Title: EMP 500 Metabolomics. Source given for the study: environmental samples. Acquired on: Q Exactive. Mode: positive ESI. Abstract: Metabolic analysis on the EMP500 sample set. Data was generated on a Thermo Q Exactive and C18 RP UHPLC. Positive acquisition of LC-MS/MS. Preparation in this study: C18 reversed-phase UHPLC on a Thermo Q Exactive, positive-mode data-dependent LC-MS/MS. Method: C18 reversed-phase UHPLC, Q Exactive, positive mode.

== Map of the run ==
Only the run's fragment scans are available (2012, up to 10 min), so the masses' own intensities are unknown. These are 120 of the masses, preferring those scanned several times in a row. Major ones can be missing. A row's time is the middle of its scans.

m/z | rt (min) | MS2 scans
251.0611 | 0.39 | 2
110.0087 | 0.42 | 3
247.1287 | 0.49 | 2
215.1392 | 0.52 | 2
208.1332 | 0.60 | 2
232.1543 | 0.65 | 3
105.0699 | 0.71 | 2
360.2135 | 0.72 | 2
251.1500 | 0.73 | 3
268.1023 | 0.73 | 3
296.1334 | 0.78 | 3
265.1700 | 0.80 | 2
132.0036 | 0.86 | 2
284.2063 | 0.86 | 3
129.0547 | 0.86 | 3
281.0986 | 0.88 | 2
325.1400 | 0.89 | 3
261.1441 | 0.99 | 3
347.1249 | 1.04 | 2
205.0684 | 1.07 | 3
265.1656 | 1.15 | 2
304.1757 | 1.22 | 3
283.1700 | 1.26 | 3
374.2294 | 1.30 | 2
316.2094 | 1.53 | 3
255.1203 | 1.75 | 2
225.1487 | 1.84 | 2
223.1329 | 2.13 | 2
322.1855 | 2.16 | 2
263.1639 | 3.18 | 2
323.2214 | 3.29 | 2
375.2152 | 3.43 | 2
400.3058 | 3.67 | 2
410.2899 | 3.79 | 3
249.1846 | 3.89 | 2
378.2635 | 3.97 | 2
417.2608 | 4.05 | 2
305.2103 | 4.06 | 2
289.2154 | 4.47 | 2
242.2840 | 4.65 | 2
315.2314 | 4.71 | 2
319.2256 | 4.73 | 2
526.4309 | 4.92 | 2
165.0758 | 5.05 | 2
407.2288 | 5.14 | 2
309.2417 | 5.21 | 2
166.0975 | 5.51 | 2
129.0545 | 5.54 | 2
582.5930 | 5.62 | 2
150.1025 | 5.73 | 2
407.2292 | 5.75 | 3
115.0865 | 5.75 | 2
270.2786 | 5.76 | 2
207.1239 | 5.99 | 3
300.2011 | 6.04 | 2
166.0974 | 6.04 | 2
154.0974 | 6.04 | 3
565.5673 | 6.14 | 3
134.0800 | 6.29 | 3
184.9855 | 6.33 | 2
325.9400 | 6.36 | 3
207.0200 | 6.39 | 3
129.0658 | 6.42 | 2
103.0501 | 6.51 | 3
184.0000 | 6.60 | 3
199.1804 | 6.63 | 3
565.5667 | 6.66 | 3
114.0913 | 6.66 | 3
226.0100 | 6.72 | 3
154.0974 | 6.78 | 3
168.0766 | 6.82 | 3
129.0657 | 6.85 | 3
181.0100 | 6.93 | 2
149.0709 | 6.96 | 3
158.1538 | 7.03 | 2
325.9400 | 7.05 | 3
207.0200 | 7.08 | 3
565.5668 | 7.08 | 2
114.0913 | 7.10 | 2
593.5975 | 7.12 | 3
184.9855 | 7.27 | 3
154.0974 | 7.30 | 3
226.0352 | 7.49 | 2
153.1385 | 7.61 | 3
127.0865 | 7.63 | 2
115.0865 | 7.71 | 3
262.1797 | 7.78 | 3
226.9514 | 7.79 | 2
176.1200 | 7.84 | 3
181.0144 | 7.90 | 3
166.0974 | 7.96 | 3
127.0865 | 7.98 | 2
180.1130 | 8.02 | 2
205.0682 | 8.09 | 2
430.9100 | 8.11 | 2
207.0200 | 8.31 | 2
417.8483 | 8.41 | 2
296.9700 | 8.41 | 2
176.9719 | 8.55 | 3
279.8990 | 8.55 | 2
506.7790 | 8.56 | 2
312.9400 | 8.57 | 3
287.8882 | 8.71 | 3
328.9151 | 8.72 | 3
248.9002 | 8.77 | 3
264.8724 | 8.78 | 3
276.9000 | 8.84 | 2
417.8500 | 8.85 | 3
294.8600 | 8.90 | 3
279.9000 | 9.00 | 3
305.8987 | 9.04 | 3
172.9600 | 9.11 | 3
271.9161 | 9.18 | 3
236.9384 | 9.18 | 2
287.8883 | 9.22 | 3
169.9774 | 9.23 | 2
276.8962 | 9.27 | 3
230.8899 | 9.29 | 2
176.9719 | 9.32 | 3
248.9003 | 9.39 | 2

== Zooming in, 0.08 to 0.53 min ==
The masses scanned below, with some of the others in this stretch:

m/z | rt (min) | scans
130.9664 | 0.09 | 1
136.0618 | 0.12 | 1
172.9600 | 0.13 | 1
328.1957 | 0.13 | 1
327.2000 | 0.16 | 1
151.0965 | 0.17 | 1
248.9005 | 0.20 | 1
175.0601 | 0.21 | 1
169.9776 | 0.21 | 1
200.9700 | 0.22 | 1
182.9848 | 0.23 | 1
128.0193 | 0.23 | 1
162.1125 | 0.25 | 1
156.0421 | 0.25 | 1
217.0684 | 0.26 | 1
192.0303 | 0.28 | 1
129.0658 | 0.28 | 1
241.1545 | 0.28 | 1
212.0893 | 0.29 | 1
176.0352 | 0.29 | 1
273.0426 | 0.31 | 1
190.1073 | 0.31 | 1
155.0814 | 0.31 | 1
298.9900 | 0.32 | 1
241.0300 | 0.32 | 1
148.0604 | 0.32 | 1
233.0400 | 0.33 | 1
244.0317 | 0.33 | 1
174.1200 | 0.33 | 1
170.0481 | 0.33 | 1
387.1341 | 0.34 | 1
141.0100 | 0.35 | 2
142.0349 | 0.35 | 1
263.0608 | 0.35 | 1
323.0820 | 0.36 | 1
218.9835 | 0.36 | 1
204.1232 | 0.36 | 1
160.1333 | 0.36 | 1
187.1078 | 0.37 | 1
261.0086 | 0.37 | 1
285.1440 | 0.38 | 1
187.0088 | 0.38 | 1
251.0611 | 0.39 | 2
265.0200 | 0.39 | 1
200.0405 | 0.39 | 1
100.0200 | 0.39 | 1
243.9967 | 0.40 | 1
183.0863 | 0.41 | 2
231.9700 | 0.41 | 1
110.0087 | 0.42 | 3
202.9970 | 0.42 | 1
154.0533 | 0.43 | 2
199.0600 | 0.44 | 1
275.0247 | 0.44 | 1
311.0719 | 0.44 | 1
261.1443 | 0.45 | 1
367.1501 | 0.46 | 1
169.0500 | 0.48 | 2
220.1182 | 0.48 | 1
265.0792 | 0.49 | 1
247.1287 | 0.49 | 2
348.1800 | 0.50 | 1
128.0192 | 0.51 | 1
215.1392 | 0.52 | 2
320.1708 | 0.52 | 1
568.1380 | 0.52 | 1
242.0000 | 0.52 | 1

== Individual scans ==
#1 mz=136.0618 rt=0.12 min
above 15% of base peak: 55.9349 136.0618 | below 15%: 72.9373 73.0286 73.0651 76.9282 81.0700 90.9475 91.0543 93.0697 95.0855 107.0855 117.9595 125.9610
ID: The ion is C5H6N5+. A better scan would help confirm this.

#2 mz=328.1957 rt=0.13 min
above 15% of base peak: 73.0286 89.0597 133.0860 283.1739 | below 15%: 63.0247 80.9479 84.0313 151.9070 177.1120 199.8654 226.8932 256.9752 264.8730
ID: Likely O=COCCOCCOCCOCCOCCOCCO (C13H26O8, [M+NH4]+). Likely class: Carboxylic acids and derivatives.
Chance of each structure for C13H26O8 [M+NH4]+:
  O=COCCOCCOCCOCCOCCOCCO 74%
  none of these 26%
Annotated peaks:
  73.0286 C3H5O2+
  89.0597 C4H9O2+
  133.0860 C6H13O3+
  177.1120 C8H17O4+
  283.1739 C12H27O7+ (loss of CH3NO)

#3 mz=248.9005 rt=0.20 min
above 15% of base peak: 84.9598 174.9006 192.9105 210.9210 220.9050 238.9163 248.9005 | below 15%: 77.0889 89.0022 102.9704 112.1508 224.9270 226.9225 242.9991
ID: Reads as inorganic or metal-containing ion.

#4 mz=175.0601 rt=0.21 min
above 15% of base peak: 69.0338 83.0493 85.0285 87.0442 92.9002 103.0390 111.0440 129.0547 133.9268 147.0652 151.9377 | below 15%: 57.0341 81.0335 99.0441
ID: Ion C7H11O5+, likely [M+H]+ of C7H10O5; structure open.
Chance of each structure:
  O=COC1COC2C(O)COC12 as [M+H]+ 41%
  [2-(3,4-dihydroxyoxolan-2-yl)-2-hydroxyethyl] formate, O=COCC(O)C1OCC(O)C1O as [M+H-H2O]+ 6%
  3,5,10,11-tetraoxatricyclo[6.2.1.02,6]undecan-7-ol, OC1C2COC(O2)C2OCOC12 as [M+H]+ 6%
  none of these 47%
Annotated peaks:
  57.0341 C3H5O+
  69.0338 C4H5O+
  81.0335 C5H5O+ (loss of C2H6O4)
  83.0493 C5H7O+ (loss of C2H4O4)
  85.0285 C4H5O2+ (loss of C3H6O3)
  87.0442 C4H7O2+ (loss of C3H4O3)
  99.0441 C5H7O2+ (loss of C2H4O3)
  103.0390 C4H7O3+ (loss of C3H4O2)
  111.0440 C6H7O2+ (loss of CH2O2 + H2O)
  129.0547 C6H9O3+ (loss of CH2O2)
  147.0652 C6H11O4+ (loss of CO)

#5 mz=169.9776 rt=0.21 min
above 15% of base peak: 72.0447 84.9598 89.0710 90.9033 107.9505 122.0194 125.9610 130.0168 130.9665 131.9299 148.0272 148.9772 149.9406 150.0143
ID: Reads as inorganic or metal-containing ion.

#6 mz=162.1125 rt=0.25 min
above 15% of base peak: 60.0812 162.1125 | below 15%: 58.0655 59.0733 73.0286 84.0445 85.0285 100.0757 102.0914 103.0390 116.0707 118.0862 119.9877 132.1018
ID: The ion is C7H16NO3+.
Annotated peaks:
  58.0655 C3H8N+
  60.0812 C3H10N+
  73.0286 C3H5O2+ (loss of C4H11NO)
  84.0445 C4H6NO+
  85.0285 C4H5O2+
  100.0757 C5H10NO+ (loss of C2H6O2)
  102.0914 C5H12NO+ (loss of C2H4O2)
  103.0390 C4H7O3+ (loss of C3H9N)
  116.0707 C5H10NO2+ (loss of C2H6O)
  118.0862 C5H12NO2+ (loss of C2H4O)
  132.1018 C6H14NO2+ (loss of CH2O)
  162.1125 C7H16NO3+ (precursor)

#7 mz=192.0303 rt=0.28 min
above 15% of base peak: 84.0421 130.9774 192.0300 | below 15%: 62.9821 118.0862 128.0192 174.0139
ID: Ion formula probably C4H11NNaO4S+.
Annotated peaks:
  84.0421 C2H7NNaO+
  130.9774 C2H4NaO3S+ (loss of C2H7NO)
  192.0300 C4H11NNaO4S+ (precursor)

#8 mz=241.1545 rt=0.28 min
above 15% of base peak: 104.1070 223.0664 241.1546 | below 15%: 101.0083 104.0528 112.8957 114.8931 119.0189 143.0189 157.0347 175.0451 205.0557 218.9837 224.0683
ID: Ion formula probably C12H21N2O3+. A better scan would help confirm this.

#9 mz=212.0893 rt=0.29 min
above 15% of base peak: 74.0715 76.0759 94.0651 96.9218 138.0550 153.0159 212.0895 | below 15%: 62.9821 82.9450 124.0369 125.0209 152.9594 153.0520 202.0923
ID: Ion C8H15NNaO4+, likely [M+Na]+ of C8H15NO4; structure open.
Annotated peaks:
  76.0759 C3H10NO+
  94.0651 C6H8N+
  124.0369 C4H7NNaO2+ (loss of C4H8O2)
  125.0209 C4H6NaO3+ (loss of C4H9NO)
  138.0550 C7H8NO2+
  153.0159 C5H6NaO4+ (loss of C3H9N)
  153.0520 C6H10NaO3+ (loss of C2H5NO)
  212.0895 C8H15NNaO4+ (precursor)

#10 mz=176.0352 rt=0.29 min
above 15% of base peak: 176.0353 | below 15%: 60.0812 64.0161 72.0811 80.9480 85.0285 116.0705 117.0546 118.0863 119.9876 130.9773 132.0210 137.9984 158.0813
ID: Losses from the precursor: C2H7N to 130.9773.

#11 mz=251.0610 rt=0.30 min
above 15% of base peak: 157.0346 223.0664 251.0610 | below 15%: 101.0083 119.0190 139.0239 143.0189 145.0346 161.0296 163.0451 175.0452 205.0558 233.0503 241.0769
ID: Losses from the precursor: H2O to 233.0503, CO to 223.0664, CH2O2 to 205.0558, C5H8O4 to 119.0190.

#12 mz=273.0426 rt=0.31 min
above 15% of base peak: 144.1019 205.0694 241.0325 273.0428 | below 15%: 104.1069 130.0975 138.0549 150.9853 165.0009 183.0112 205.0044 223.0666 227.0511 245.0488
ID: Losses from the precursor: CO to 245.0488.

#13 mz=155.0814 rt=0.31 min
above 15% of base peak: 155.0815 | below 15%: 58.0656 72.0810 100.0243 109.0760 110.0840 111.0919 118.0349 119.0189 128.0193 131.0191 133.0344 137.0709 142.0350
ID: Ion C7H11N2O2+, likely [M+H]+ of C7H10N2O2; structure open.
Annotated peaks:
  58.0656 C3H8N+ (loss of C4H3NO2)
  72.0810 C4H10N+ (loss of C3HNO2)
  109.0760 C6H9N2+ (loss of CH2O2)
  111.0919 C6H11N2+ (loss of CO2)
  137.0709 C7H9N2O+ (loss of H2O)
  155.0815 C7H11N2O2+ (precursor)

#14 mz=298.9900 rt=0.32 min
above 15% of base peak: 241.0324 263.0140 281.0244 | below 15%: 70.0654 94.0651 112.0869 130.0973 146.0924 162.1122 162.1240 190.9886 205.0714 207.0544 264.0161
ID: Losses from the precursor: HCl to 263.0140. Small ions: 94.0651 C6H8N+, 70.0654 C4H8N+.

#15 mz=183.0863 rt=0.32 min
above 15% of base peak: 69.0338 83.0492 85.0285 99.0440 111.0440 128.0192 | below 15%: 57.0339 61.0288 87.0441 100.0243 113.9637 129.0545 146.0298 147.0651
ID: Likely Mannitol, OCC(O)C(O)C(O)C(O)CO or a close isomer (C6H14O6, [M+H]+).
Annotated peaks:
  57.0339 C3H5O+
  61.0288 C2H5O2+
  69.0338 C4H5O+
  83.0492 C5H7O+
  85.0285 C4H5O2+
  87.0441 C4H7O2+
  99.0440 C5H7O2+
  111.0440 C6H7O2+
  129.0545 C6H9O3+ (loss of 3 H2O)
  147.0651 C6H11O4+ (loss of 2 H2O)

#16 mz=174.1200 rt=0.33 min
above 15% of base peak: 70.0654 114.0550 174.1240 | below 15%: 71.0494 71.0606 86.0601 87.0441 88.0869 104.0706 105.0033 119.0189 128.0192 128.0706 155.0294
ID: No annotation.

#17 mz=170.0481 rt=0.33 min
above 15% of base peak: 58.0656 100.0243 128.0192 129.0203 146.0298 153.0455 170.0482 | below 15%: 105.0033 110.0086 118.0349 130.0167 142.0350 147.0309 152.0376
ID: Ion formula probably C4H12NO4S+. A better scan would help confirm this.

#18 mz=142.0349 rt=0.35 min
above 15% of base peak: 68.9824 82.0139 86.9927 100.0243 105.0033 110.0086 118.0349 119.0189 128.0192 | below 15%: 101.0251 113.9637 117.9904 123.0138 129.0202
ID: Likely magnesium adduct ion: MgC4H8NO3+.

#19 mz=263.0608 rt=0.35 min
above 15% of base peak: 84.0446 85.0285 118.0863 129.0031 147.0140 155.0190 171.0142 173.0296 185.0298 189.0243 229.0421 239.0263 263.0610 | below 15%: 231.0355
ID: Losses from the precursor: CH4O to 231.0355. Small ions: 84.0446 C4H6NO+.

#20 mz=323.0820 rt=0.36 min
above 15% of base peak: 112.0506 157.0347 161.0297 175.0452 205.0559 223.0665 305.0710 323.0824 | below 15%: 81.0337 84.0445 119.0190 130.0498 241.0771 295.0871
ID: Losses from the precursor: H2O to 305.0710, C6H10O5 to 161.0297. Small ions: 130.0498 C5H8NO3+, 84.0445 C4H6NO+, 81.0337 C5H5O+.

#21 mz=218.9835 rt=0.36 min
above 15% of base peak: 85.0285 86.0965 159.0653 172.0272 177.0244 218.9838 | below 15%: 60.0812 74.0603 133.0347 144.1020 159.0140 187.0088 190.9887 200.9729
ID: Ion formula probably C6H5Cl2N4O+. A better scan would help confirm this.

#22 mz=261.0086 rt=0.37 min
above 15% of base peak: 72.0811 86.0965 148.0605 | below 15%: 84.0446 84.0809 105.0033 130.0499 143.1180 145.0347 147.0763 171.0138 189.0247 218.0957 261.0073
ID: Not annotated.

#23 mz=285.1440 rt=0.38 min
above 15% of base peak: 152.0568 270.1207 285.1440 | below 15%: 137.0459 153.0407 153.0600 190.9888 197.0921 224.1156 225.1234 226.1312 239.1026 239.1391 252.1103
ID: The ion is C13H21N2O5+.

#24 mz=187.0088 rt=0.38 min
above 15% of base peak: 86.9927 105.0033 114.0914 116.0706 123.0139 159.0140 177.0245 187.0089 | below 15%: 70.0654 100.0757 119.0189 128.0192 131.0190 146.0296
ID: Losses from the precursor: CO to 159.0140.

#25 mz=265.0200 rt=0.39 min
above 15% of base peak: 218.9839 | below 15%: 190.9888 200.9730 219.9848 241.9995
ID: Reads as inorganic or metal-containing ion.

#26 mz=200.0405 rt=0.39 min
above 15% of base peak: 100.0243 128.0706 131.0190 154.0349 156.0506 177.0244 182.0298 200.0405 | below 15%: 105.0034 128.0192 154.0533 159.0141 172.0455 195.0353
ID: Losses from the precursor: H2O to 182.0298, CO to 172.0455, CO2 to 156.0506, CH2O2 to 154.0349.

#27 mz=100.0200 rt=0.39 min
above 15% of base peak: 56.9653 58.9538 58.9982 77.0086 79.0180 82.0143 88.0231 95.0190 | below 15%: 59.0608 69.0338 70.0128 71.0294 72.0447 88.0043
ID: Not annotated.

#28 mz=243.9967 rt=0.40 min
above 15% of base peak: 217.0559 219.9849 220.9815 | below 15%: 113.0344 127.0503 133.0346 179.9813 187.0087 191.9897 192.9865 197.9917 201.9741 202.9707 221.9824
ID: Reads as inorganic or metal-containing ion.

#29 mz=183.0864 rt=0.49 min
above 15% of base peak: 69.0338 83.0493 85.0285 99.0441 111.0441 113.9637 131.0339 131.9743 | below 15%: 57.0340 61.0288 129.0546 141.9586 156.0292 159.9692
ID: Ion C6H15O6+, likely [M+H]+ of C6H14O6; structure open.
Chance of each structure for C6H14O6 [M+H]+:
  Mannitol, OCC(O)C(O)C(O)C(O)CO 40%
  none of these 60%
Annotated peaks:
  57.0340 C3H5O+
  61.0288 C2H5O2+
  69.0338 C4H5O+
  83.0493 C5H7O+
  85.0285 C4H5O2+
  99.0441 C5H7O2+
  111.0441 C6H7O2+
  129.0546 C6H9O3+ (loss of 3 H2O)
  131.0339 C5H7O4+

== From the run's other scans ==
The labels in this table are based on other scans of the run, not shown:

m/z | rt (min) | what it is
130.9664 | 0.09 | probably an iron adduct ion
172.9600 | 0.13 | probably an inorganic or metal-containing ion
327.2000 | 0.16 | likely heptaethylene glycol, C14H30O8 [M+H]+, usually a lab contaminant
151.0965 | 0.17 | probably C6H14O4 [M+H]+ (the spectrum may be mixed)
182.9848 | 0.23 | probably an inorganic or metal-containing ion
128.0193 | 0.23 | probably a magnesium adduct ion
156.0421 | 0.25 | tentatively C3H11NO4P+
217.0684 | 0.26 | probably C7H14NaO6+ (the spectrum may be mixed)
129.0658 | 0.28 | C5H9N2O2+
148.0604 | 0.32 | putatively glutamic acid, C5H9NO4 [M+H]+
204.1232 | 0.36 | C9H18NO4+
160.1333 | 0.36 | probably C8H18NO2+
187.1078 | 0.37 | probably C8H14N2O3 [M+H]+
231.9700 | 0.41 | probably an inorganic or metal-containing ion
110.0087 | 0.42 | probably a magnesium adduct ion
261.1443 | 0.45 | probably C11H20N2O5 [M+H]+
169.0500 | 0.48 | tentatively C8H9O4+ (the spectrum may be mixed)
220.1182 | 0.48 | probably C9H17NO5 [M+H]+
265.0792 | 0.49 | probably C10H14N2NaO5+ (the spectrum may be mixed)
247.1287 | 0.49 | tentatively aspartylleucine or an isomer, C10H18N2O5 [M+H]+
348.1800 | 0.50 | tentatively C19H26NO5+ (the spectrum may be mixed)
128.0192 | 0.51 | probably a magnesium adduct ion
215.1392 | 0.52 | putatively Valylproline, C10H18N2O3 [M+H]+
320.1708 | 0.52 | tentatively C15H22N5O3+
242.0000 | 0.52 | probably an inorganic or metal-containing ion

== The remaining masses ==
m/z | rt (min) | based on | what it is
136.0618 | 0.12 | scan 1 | probably C5H6N5+
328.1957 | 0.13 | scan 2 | likely O=COCCOCCOCCOCCOCCOCCO, C13H26O8 [M+NH4]+, usually a lab contaminant
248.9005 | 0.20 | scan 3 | probably an inorganic or metal-containing ion
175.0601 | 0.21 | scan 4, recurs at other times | probably C7H10O5 [M+H]+ (perhaps background, or a peak's tail)
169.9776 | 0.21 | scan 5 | probably an inorganic or metal-containing ion
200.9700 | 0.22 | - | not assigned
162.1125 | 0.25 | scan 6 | C7H16NO3+
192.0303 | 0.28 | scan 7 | tentatively C4H11NNaO4S+
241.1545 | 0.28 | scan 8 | tentatively C12H21N2O3+
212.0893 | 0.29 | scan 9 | probably C8H15NO4 [M+Na]+
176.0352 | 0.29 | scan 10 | not assigned
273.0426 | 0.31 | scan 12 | not assigned
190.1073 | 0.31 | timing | probably [M+H]+ of the molecule that gives 212.0893 (C8H15NO4)
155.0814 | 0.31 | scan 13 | probably C7H10N2O2 [M+H]+
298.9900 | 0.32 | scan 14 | not assigned
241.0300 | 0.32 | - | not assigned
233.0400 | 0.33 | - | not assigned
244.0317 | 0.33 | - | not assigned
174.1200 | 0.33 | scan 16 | not assigned
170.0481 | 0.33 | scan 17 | tentatively C4H12NO4S+
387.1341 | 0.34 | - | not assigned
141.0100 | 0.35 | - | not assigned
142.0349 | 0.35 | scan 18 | probably a magnesium adduct ion
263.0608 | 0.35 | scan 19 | not assigned
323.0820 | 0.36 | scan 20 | not assigned
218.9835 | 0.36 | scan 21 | tentatively C6H5Cl2N4O+
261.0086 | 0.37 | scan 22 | not assigned
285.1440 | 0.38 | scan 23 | probably C13H21N2O5+
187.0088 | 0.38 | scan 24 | not assigned
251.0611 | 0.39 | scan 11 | not assigned
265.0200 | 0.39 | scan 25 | probably an inorganic or metal-containing ion
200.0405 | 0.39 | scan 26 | not assigned
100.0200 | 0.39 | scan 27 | not assigned
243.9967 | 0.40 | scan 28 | probably an inorganic or metal-containing ion
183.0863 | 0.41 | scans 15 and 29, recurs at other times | likely Mannitol or an isomer, C6H14O6 [M+H]+ (perhaps background, or a peak's tail)
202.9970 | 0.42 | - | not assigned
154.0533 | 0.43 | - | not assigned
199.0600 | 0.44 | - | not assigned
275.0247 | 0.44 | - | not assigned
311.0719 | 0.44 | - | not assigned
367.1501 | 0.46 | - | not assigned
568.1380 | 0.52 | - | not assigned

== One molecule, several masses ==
- At 0.29 min, 2 masses probably come from one molecule, C8H15NO4: 212.0893 [M+Na]+ and 190.1073 [M+H]+.